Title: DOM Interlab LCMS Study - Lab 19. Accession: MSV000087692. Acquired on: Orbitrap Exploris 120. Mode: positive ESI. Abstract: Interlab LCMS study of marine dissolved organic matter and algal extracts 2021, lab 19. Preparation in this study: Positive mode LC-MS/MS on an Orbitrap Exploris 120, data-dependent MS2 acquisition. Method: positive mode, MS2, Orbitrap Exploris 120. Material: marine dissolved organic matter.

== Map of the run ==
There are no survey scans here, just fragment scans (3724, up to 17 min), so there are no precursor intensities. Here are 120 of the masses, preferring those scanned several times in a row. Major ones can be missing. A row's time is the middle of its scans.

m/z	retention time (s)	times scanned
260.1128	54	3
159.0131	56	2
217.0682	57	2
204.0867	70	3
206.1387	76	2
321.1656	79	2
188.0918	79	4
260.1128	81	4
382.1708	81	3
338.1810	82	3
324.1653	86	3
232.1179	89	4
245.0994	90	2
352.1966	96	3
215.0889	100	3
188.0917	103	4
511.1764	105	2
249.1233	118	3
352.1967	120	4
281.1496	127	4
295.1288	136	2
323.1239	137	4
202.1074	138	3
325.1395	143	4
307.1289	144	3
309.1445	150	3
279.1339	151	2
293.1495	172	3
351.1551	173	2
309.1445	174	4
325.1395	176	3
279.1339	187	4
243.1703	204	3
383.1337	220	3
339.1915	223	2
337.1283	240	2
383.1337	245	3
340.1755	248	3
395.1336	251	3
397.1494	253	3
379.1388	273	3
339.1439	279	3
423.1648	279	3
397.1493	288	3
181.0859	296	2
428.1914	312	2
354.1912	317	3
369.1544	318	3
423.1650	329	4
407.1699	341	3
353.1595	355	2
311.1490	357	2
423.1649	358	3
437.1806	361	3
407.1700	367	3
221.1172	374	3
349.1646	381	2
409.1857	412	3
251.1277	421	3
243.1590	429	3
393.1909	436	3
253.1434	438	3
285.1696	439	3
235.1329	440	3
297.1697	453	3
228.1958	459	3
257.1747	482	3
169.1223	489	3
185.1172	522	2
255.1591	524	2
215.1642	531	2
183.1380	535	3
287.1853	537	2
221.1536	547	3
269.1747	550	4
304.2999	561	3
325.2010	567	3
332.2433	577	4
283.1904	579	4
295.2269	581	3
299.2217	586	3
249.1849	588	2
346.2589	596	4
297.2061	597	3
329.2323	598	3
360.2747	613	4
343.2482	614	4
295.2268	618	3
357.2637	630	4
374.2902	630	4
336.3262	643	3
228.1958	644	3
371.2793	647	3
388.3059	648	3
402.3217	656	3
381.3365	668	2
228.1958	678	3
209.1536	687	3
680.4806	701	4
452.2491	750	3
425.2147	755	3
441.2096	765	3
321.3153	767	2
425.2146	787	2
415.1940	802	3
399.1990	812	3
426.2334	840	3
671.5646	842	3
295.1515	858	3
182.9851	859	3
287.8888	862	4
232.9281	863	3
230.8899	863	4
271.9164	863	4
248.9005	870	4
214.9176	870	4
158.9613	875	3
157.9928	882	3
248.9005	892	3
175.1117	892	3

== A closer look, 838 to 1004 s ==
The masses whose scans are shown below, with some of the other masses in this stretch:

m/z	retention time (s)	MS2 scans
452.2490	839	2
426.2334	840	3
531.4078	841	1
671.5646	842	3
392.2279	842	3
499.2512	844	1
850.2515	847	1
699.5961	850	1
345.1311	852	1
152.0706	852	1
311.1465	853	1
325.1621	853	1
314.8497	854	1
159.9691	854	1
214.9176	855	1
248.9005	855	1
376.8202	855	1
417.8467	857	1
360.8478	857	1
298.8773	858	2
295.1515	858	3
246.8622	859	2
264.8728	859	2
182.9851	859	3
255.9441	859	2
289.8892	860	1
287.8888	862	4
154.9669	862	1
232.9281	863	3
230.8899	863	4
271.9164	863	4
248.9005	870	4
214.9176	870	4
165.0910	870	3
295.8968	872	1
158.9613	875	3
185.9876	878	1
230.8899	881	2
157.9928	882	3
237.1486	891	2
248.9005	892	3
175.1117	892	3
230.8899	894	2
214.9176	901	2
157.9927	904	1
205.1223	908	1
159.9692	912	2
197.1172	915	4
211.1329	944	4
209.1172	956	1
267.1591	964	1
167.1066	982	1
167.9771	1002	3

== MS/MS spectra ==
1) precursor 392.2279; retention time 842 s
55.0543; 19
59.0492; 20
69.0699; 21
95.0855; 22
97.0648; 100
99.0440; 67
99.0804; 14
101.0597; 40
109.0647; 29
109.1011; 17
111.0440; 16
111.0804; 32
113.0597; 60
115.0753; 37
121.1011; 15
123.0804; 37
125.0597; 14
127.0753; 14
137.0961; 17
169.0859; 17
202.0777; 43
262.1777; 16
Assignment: Ion C18H34NO8+, likely [M+NH4]+ of C18H30O8; structure open. Estimated probability 0.82.
Assigned peaks:
  m/z 55.0543 C4H7+
  m/z 59.0492 C3H7O+
  m/z 69.0699 C5H9+
  m/z 95.0855 C7H11+
  m/z 97.0648 C6H9O+
  m/z 99.0440 C5H7O2+
  m/z 99.0804 C6H11O+
  m/z 101.0597 C5H9O2+
  m/z 109.0647 C7H9O+
  m/z 109.1011 C8H13+
  m/z 111.0440 C6H7O2+
  m/z 111.0804 C7H11O+
  m/z 113.0597 C6H9O2+
  m/z 115.0753 C6H11O2+
  m/z 125.0597 C7H9O2+
  m/z 127.0753 C7H11O2+
  m/z 169.0859 C9H13O3+

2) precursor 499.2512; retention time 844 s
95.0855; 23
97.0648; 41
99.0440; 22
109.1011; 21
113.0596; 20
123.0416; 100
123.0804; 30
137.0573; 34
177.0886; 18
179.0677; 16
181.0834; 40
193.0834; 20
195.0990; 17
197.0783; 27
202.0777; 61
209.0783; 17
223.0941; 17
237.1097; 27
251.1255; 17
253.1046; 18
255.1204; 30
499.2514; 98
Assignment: Ion C23H40NaO10+, likely [M+Na]+ of C23H40O10; structure open. Estimated probability 0.76.
Assigned peaks:
  m/z 95.0855 C7H11+
  m/z 97.0648 C6H9O+
  m/z 99.0440 C5H7O2+
  m/z 109.1011 C8H13+
  m/z 113.0596 C6H9O2+
  m/z 123.0416 C5H8NaO2+
  m/z 137.0573 C6H10NaO2+
  m/z 177.0886 C9H14NaO2+
  m/z 179.0677 C8H12NaO3+
  m/z 181.0834 C8H14NaO3+
  m/z 193.0834 C9H14NaO3+
  m/z 195.0990 C9H16NaO3+
  m/z 197.0783 C8H14NaO4+
  m/z 209.0783 C9H14NaO4+
  m/z 223.0941 C10H16NaO4+
  m/z 237.1097 C11H18NaO4+
  m/z 251.1255 C12H20NaO4+
  m/z 253.1046 C11H18NaO5+
  m/z 255.1204 C11H20NaO5+
  m/z 499.2514 C23H40NaO10+ precursor

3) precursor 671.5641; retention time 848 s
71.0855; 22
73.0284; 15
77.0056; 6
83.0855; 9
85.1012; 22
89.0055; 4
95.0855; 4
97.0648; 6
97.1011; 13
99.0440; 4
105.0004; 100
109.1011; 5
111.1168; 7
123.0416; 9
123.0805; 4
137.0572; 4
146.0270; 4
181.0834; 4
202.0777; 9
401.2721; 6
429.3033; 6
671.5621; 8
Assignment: Ion C40H79O5S+, likely [M+H]+ of C40H78O5S; structure open. Estimated probability 0.77.
Assigned peaks:
  m/z 71.0855 C5H11+
  m/z 73.0284 C3H5O2+
  m/z 77.0056 C2H5OS+
  m/z 83.0855 C6H11+
  m/z 85.1012 C6H13+
  m/z 95.0855 C7H11+
  m/z 97.0648 C6H9O+
  m/z 97.1011 C7H13+
  m/z 99.0440 C5H7O2+
  m/z 105.0004 C3H5O2S+
  m/z 109.1011 C8H13+
  m/z 111.1168 C8H15+
  m/z 401.2721 C22H41O4S+
  m/z 429.3033 C24H45O4S+
  m/z 671.5621 C40H79O5S+ precursor

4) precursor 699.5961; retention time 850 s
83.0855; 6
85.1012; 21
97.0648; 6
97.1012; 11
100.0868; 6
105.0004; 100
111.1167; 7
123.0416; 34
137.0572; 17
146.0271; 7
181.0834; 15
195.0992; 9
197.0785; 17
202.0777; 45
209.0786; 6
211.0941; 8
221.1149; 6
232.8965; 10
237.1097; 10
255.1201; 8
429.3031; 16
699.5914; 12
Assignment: By mass alone: 111.1167 C8H15+, 100.0868 C4H10N3+, 97.1012 C7H13+, 97.0648 C6H9O+, 85.1012 C6H13+, 83.0855 C6H11+. Formula: undetermined. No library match.

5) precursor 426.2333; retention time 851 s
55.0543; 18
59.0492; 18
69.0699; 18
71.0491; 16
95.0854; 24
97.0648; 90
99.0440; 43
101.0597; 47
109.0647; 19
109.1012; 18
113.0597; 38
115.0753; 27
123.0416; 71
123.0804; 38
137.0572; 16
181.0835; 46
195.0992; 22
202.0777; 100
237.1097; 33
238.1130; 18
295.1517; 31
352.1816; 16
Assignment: Ion C18H36NO10+, likely [M+NH4]+ of C18H32O10; structure open. Estimated probability 0.73.
Assigned peaks:
  m/z 55.0543 C4H7+
  m/z 59.0492 C3H7O+
  m/z 69.0699 C5H9+
  m/z 71.0491 C4H7O+
  m/z 95.0854 C7H11+
  m/z 97.0648 C6H9O+
  m/z 99.0440 C5H7O2+
  m/z 101.0597 C5H9O2+
  m/z 109.0647 C7H9O+
  m/z 109.1012 C8H13+
  m/z 113.0597 C6H9O2+
  m/z 115.0753 C6H11O2+

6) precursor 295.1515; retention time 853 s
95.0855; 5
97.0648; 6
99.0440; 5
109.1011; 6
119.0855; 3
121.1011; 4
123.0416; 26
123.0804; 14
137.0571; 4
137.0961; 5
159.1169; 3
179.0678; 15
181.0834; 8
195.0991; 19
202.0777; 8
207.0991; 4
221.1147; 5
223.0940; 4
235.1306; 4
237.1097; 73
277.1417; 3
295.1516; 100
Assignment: Ion C14H24NaO5+, likely [M+Na]+ of C14H24O5; structure open. Estimated probability 0.75.
Assigned peaks:
  m/z 95.0855 C7H11+
  m/z 97.0648 C6H9O+
  m/z 99.0440 C5H7O2+
  m/z 109.1011 C8H13+
  m/z 119.0855 C9H11+
  m/z 123.0416 C5H8NaO2+
  m/z 137.0571 C6H10NaO2+
  m/z 159.1169 C12H15+
  m/z 179.0678 C8H12NaO3+
  m/z 181.0834 C8H14NaO3+
  m/z 195.0991 C9H16NaO3+
  m/z 207.0991 C10H16NaO3+
  m/z 221.1147 C11H18NaO3+
  m/z 223.0940 C10H16NaO4+
  m/z 235.1306 C12H20NaO3+
  m/z 237.1097 C11H18NaO4+
  m/z 277.1417 C14H22NaO4+
  m/z 295.1516 C14H24NaO5+ precursor

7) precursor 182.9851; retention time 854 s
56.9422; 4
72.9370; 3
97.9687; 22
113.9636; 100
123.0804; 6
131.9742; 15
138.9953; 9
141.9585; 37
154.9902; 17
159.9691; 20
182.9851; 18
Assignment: Reads as inorganic or metal-containing ion. Estimated probability 0.80.

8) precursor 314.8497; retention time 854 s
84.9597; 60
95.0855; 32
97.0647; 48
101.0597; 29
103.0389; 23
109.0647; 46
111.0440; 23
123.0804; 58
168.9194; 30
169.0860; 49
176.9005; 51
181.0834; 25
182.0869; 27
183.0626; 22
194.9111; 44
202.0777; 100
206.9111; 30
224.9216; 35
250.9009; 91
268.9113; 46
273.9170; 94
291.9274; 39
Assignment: By mass alone: 111.0440 C6H7O2+, 109.0647 C7H9O+, 103.0389 C4H7O3+, 101.0597 C5H9O2+, 97.0647 C6H9O+, 95.0855 C7H11+. Formula: undetermined. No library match.

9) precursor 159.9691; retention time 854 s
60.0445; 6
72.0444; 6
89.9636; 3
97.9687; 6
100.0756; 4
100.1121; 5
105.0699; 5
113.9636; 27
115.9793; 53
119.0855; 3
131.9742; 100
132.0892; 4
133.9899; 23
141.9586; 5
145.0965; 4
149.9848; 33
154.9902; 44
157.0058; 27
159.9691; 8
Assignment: Reads as inorganic or metal-containing ion. Estimated probability 0.80.

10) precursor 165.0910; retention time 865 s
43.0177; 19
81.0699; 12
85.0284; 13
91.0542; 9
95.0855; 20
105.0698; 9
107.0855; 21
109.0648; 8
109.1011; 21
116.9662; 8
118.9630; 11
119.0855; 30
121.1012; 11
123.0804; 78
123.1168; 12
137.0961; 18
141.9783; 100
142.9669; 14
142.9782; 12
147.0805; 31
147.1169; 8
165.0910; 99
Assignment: Ion formula C10H13O2+; adduct and structure open. Estimated probability 1.00.
Assigned peaks:
  m/z 43.0177 C2H3O+
  m/z 81.0699 C6H9+
  m/z 85.0284 C4H5O2+
  m/z 91.0542 C7H7+
  m/z 95.0855 C7H11+
  m/z 105.0698 C8H9+
  m/z 107.0855 C8H11+
  m/z 109.0648 C7H9O+
  m/z 109.1011 C8H13+
  m/z 119.0855 C9H11+
  m/z 147.0805 C10H11O+
  m/z 165.0910 C10H13O2+ precursor

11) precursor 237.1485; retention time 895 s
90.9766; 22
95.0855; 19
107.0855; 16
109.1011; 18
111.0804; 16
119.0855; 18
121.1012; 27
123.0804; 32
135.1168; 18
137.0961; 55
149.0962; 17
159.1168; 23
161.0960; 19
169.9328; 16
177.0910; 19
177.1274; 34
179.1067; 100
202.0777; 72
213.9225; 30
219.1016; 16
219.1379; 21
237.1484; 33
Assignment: Ion C14H21O3+, likely [M+H]+ of C14H20O3; structure open. Estimated probability 0.89.
Assigned peaks:
  m/z 95.0855 C7H11+
  m/z 107.0855 C8H11+
  m/z 109.1011 C8H13+
  m/z 111.0804 C7H11O+
  m/z 119.0855 C9H11+
  m/z 135.1168 C10H15+
  m/z 149.0962 C10H13O+
  m/z 159.1168 C12H15+
  m/z 161.0960 C11H13O+
  m/z 177.0910 C11H13O2+
  m/z 177.1274 C12H17O+
  m/z 179.1067 C11H15O2+
  m/z 219.1379 C14H19O2+
  m/z 237.1484 C14H21O3+ precursor
Chance of each structure for C14H20O3 [M+H]+:
  0.18 CC(=O)C=C(C)C12OOC(C=C1C)CC2(C)C
  0.04 CC(=O)C=C(C)C12OC1(C)C1OC1CC2(C)C
  0.03 CC(=O)C=CC12OC1(C)C1(CCC2(C)C)CO1
  0.75 something else

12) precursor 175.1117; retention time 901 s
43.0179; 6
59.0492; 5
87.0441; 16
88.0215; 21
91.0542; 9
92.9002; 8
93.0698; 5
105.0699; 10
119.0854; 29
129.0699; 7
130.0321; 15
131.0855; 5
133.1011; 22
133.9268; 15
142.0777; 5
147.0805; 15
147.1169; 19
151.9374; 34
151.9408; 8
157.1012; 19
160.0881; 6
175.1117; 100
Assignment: Ion formula C12H15O+; adduct and structure open. Estimated probability 0.99.
Assigned peaks:
  m/z 43.0179 C2H3O+
  m/z 59.0492 C3H7O+
  m/z 91.0542 C7H7+
  m/z 93.0698 C7H9+
  m/z 105.0699 C8H9+
  m/z 119.0854 C9H11+
  m/z 129.0699 C10H9+
  m/z 131.0855 C10H11+
  m/z 133.1011 C10H13+
  m/z 142.0777 C11H10+•
  m/z 147.0805 C10H11O+
  m/z 147.1169 C11H15+
  m/z 157.1012 C12H13+
  m/z 160.0881 C11H12O+•
  m/z 175.1117 C12H15O+ precursor

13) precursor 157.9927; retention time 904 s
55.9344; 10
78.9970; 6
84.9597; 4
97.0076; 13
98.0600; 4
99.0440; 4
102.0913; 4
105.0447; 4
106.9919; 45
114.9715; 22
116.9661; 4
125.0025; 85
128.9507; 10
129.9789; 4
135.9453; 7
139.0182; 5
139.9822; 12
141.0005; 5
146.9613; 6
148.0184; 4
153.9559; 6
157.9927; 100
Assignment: Precursor loses H2O to 139.9822. Formula: undetermined. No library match.

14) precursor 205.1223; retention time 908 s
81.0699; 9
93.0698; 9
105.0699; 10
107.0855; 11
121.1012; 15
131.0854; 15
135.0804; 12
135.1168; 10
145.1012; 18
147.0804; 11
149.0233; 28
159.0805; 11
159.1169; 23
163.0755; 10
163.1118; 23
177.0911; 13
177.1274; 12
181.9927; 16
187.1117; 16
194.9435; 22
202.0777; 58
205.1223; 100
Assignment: Ion formula C13H17O2+; adduct and structure open. Estimated probability 1.00.
Assigned peaks:
  m/z 81.0699 C6H9+
  m/z 93.0698 C7H9+
  m/z 105.0699 C8H9+
  m/z 107.0855 C8H11+
  m/z 131.0854 C10H11+
  m/z 135.0804 C9H11O+
  m/z 135.1168 C10H15+
  m/z 145.1012 C11H13+
  m/z 147.0804 C10H11O+
  m/z 159.0805 C11H11O+
  m/z 159.1169 C12H15+
  m/z 163.0755 C10H11O2+
  m/z 163.1118 C11H15O+
  m/z 177.0911 C11H13O2+
  m/z 177.1274 C12H17O+
  m/z 187.1117 C13H15O+
  m/z 205.1223 C13H17O2+ precursor

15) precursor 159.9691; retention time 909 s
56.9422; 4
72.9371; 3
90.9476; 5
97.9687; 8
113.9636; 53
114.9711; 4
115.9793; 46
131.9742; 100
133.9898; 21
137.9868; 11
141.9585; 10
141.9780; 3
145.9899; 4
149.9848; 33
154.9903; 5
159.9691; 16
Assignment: Reads as inorganic or metal-containing ion. Estimated probability 0.80.

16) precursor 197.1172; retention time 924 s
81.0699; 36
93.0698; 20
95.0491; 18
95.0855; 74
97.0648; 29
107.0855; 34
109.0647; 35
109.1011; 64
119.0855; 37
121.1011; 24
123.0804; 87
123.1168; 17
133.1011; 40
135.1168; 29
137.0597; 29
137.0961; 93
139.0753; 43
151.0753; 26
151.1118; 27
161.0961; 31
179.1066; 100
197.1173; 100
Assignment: Ion C11H17O3+, likely [M+H]+ of C11H16O3; structure open. Estimated probability 0.76.
Assigned peaks:
  m/z 81.0699 C6H9+
  m/z 93.0698 C7H9+
  m/z 95.0491 C6H7O+
  m/z 95.0855 C7H11+
  m/z 97.0648 C6H9O+
  m/z 107.0855 C8H11+
  m/z 109.0647 C7H9O+
  m/z 109.1011 C8H13+
  m/z 119.0855 C9H11+
  m/z 123.1168 C9H15+
  m/z 133.1011 C10H13+
  m/z 135.1168 C10H15+
  m/z 137.0597 C8H9O2+
  m/z 139.0753 C8H11O2+
  m/z 151.0753 C9H11O2+
  m/z 151.1118 C10H15O+
  m/z 161.0961 C11H13O+
  m/z 179.1066 C11H15O2+
  m/z 197.1173 C11H17O3+ precursor
Chance of each structure for C11H16O3 [M+H]+:
  0.29 Loliolide, CC1(C)CC(O)CC2(C)OC(=O)C=C12
  0.71 something else

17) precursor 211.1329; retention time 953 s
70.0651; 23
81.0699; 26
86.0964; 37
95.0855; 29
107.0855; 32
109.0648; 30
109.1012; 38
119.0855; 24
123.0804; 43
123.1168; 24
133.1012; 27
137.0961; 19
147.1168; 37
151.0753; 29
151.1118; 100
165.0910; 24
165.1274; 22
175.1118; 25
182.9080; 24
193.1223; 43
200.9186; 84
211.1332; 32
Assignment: Precursor loses H2O to 193.1223, 2 H2O to 175.1118, C2H4O2 to 151.1118, CH2O2 + H2O to 147.1168. By mass alone: 165.1274 C11H17O+, 165.0910 C10H13O2+, 151.1118 C10H15O+, 151.0753 C9H11O2+, 147.1168 C11H15+, 133.1012 C10H13+, 123.1168 C9H15+, 119.0855 C9H11+, 109.1012 C8H13+, 109.0648 C7H9O+, 107.0855 C8H11+, 95.0855 C7H11+, 86.0964 C5H12N+, 81.0699 C6H9+. Formula: undetermined. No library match.

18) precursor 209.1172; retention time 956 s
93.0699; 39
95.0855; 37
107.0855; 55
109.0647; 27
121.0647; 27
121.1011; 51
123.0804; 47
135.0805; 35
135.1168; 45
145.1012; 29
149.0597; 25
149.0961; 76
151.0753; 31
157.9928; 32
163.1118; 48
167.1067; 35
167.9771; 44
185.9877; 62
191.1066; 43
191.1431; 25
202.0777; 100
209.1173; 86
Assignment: Ion formula C12H17O3+; adduct and structure open. Estimated probability 0.99.
Assigned peaks:
  m/z 93.0699 C7H9+
  m/z 95.0855 C7H11+
  m/z 107.0855 C8H11+
  m/z 109.0647 C7H9O+
  m/z 121.0647 C8H9O+
  m/z 135.0805 C9H11O+
  m/z 135.1168 C10H15+
  m/z 145.1012 C11H13+
  m/z 149.0597 C9H9O2+
  m/z 149.0961 C10H13O+
  m/z 151.0753 C9H11O2+
  m/z 163.1118 C11H15O+
  m/z 167.1067 C10H15O2+
  m/z 191.1066 C12H15O2+
  m/z 209.1173 C12H17O3+ precursor

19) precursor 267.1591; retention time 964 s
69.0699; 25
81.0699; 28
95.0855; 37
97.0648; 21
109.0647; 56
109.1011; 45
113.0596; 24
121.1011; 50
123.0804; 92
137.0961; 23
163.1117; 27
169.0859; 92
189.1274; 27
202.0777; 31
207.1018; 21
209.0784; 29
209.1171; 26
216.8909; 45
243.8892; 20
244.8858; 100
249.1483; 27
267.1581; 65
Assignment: Ion C15H23O4+, likely [M+H]+ of C15H22O4; structure open. Estimated probability 0.86.
Assigned peaks:
  m/z 69.0699 C5H9+
  m/z 81.0699 C6H9+
  m/z 95.0855 C7H11+
  m/z 97.0648 C6H9O+
  m/z 109.0647 C7H9O+
  m/z 109.1011 C8H13+
  m/z 113.0596 C6H9O2+
  m/z 163.1117 C11H15O+
  m/z 169.0859 C9H13O3+
  m/z 189.1274 C13H17O+
  m/z 207.1018 C12H15O3+
  m/z 209.1171 C12H17O3+
  m/z 249.1483 C15H21O3+
  m/z 267.1581 C15H23O4+ precursor

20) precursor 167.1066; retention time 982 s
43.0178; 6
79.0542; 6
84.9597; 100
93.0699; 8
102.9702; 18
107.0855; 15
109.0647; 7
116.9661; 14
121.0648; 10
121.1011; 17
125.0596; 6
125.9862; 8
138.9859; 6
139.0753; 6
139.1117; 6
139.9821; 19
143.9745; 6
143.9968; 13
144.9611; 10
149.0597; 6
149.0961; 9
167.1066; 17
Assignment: Ion formula C10H15O2+; adduct and structure open. A better scan would help confirm this. Much of the strong signal is not assigned to this ion.

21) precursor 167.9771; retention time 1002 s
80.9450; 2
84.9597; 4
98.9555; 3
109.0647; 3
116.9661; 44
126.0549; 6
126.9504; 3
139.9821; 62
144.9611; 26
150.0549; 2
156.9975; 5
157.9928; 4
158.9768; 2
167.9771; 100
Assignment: Precursor loses CO to 139.9821. Formula: undetermined. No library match.

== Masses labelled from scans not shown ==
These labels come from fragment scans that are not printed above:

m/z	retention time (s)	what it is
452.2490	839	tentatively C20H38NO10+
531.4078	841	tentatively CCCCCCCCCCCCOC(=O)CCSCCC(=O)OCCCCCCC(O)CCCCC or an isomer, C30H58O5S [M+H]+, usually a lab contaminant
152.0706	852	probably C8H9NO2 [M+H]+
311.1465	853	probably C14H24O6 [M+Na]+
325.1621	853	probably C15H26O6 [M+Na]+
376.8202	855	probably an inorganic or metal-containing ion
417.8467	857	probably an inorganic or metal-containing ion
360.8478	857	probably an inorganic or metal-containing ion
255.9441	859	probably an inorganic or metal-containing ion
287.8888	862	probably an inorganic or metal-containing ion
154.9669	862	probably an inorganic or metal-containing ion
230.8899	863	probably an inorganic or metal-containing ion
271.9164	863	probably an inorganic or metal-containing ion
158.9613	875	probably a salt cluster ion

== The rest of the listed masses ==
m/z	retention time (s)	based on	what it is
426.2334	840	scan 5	probably C18H32O10 [M+NH4]+
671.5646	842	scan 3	probably C40H78O5S [M+H]+
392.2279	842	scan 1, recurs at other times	probably C18H30O8 [M+NH4]+ (perhaps background, or a peak's tail)
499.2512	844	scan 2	probably C23H40O10 [M+Na]+
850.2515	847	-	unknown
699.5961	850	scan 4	unknown
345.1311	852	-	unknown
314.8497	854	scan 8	unknown
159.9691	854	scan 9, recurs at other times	probably an inorganic or metal-containing ion (perhaps background, or a peak's tail)
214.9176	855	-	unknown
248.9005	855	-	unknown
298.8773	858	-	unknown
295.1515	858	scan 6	probably C14H24O5 [M+Na]+
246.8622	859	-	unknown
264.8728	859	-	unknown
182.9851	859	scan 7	probably an inorganic or metal-containing ion
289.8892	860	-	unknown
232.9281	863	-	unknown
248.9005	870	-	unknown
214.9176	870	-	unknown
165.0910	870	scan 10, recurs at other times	C10H13O2+ (perhaps background, or a peak's tail)
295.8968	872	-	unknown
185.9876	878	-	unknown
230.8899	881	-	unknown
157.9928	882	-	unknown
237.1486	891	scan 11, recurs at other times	probably C14H20O3 [M+H]+ (perhaps background, or a peak's tail)
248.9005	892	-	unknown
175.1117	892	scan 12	C12H15O+
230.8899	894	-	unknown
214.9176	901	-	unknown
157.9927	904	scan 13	unknown
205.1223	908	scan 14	C13H17O2+
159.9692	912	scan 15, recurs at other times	probably an inorganic or metal-containing ion (perhaps background, or a peak's tail)
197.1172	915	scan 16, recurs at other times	probably C11H16O3 [M+H]+ (perhaps background, or a peak's tail)
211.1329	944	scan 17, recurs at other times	unknown (perhaps background, or a peak's tail)
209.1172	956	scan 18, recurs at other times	C12H17O3+ (perhaps background, or a peak's tail)
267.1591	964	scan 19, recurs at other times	probably C15H22O4 [M+H]+ (perhaps background, or a peak's tail)
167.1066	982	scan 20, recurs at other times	probably C10H15O2+ (the spectrum may be mixed) (perhaps background, or a peak's tail)
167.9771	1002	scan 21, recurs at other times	unknown (perhaps background, or a peak's tail)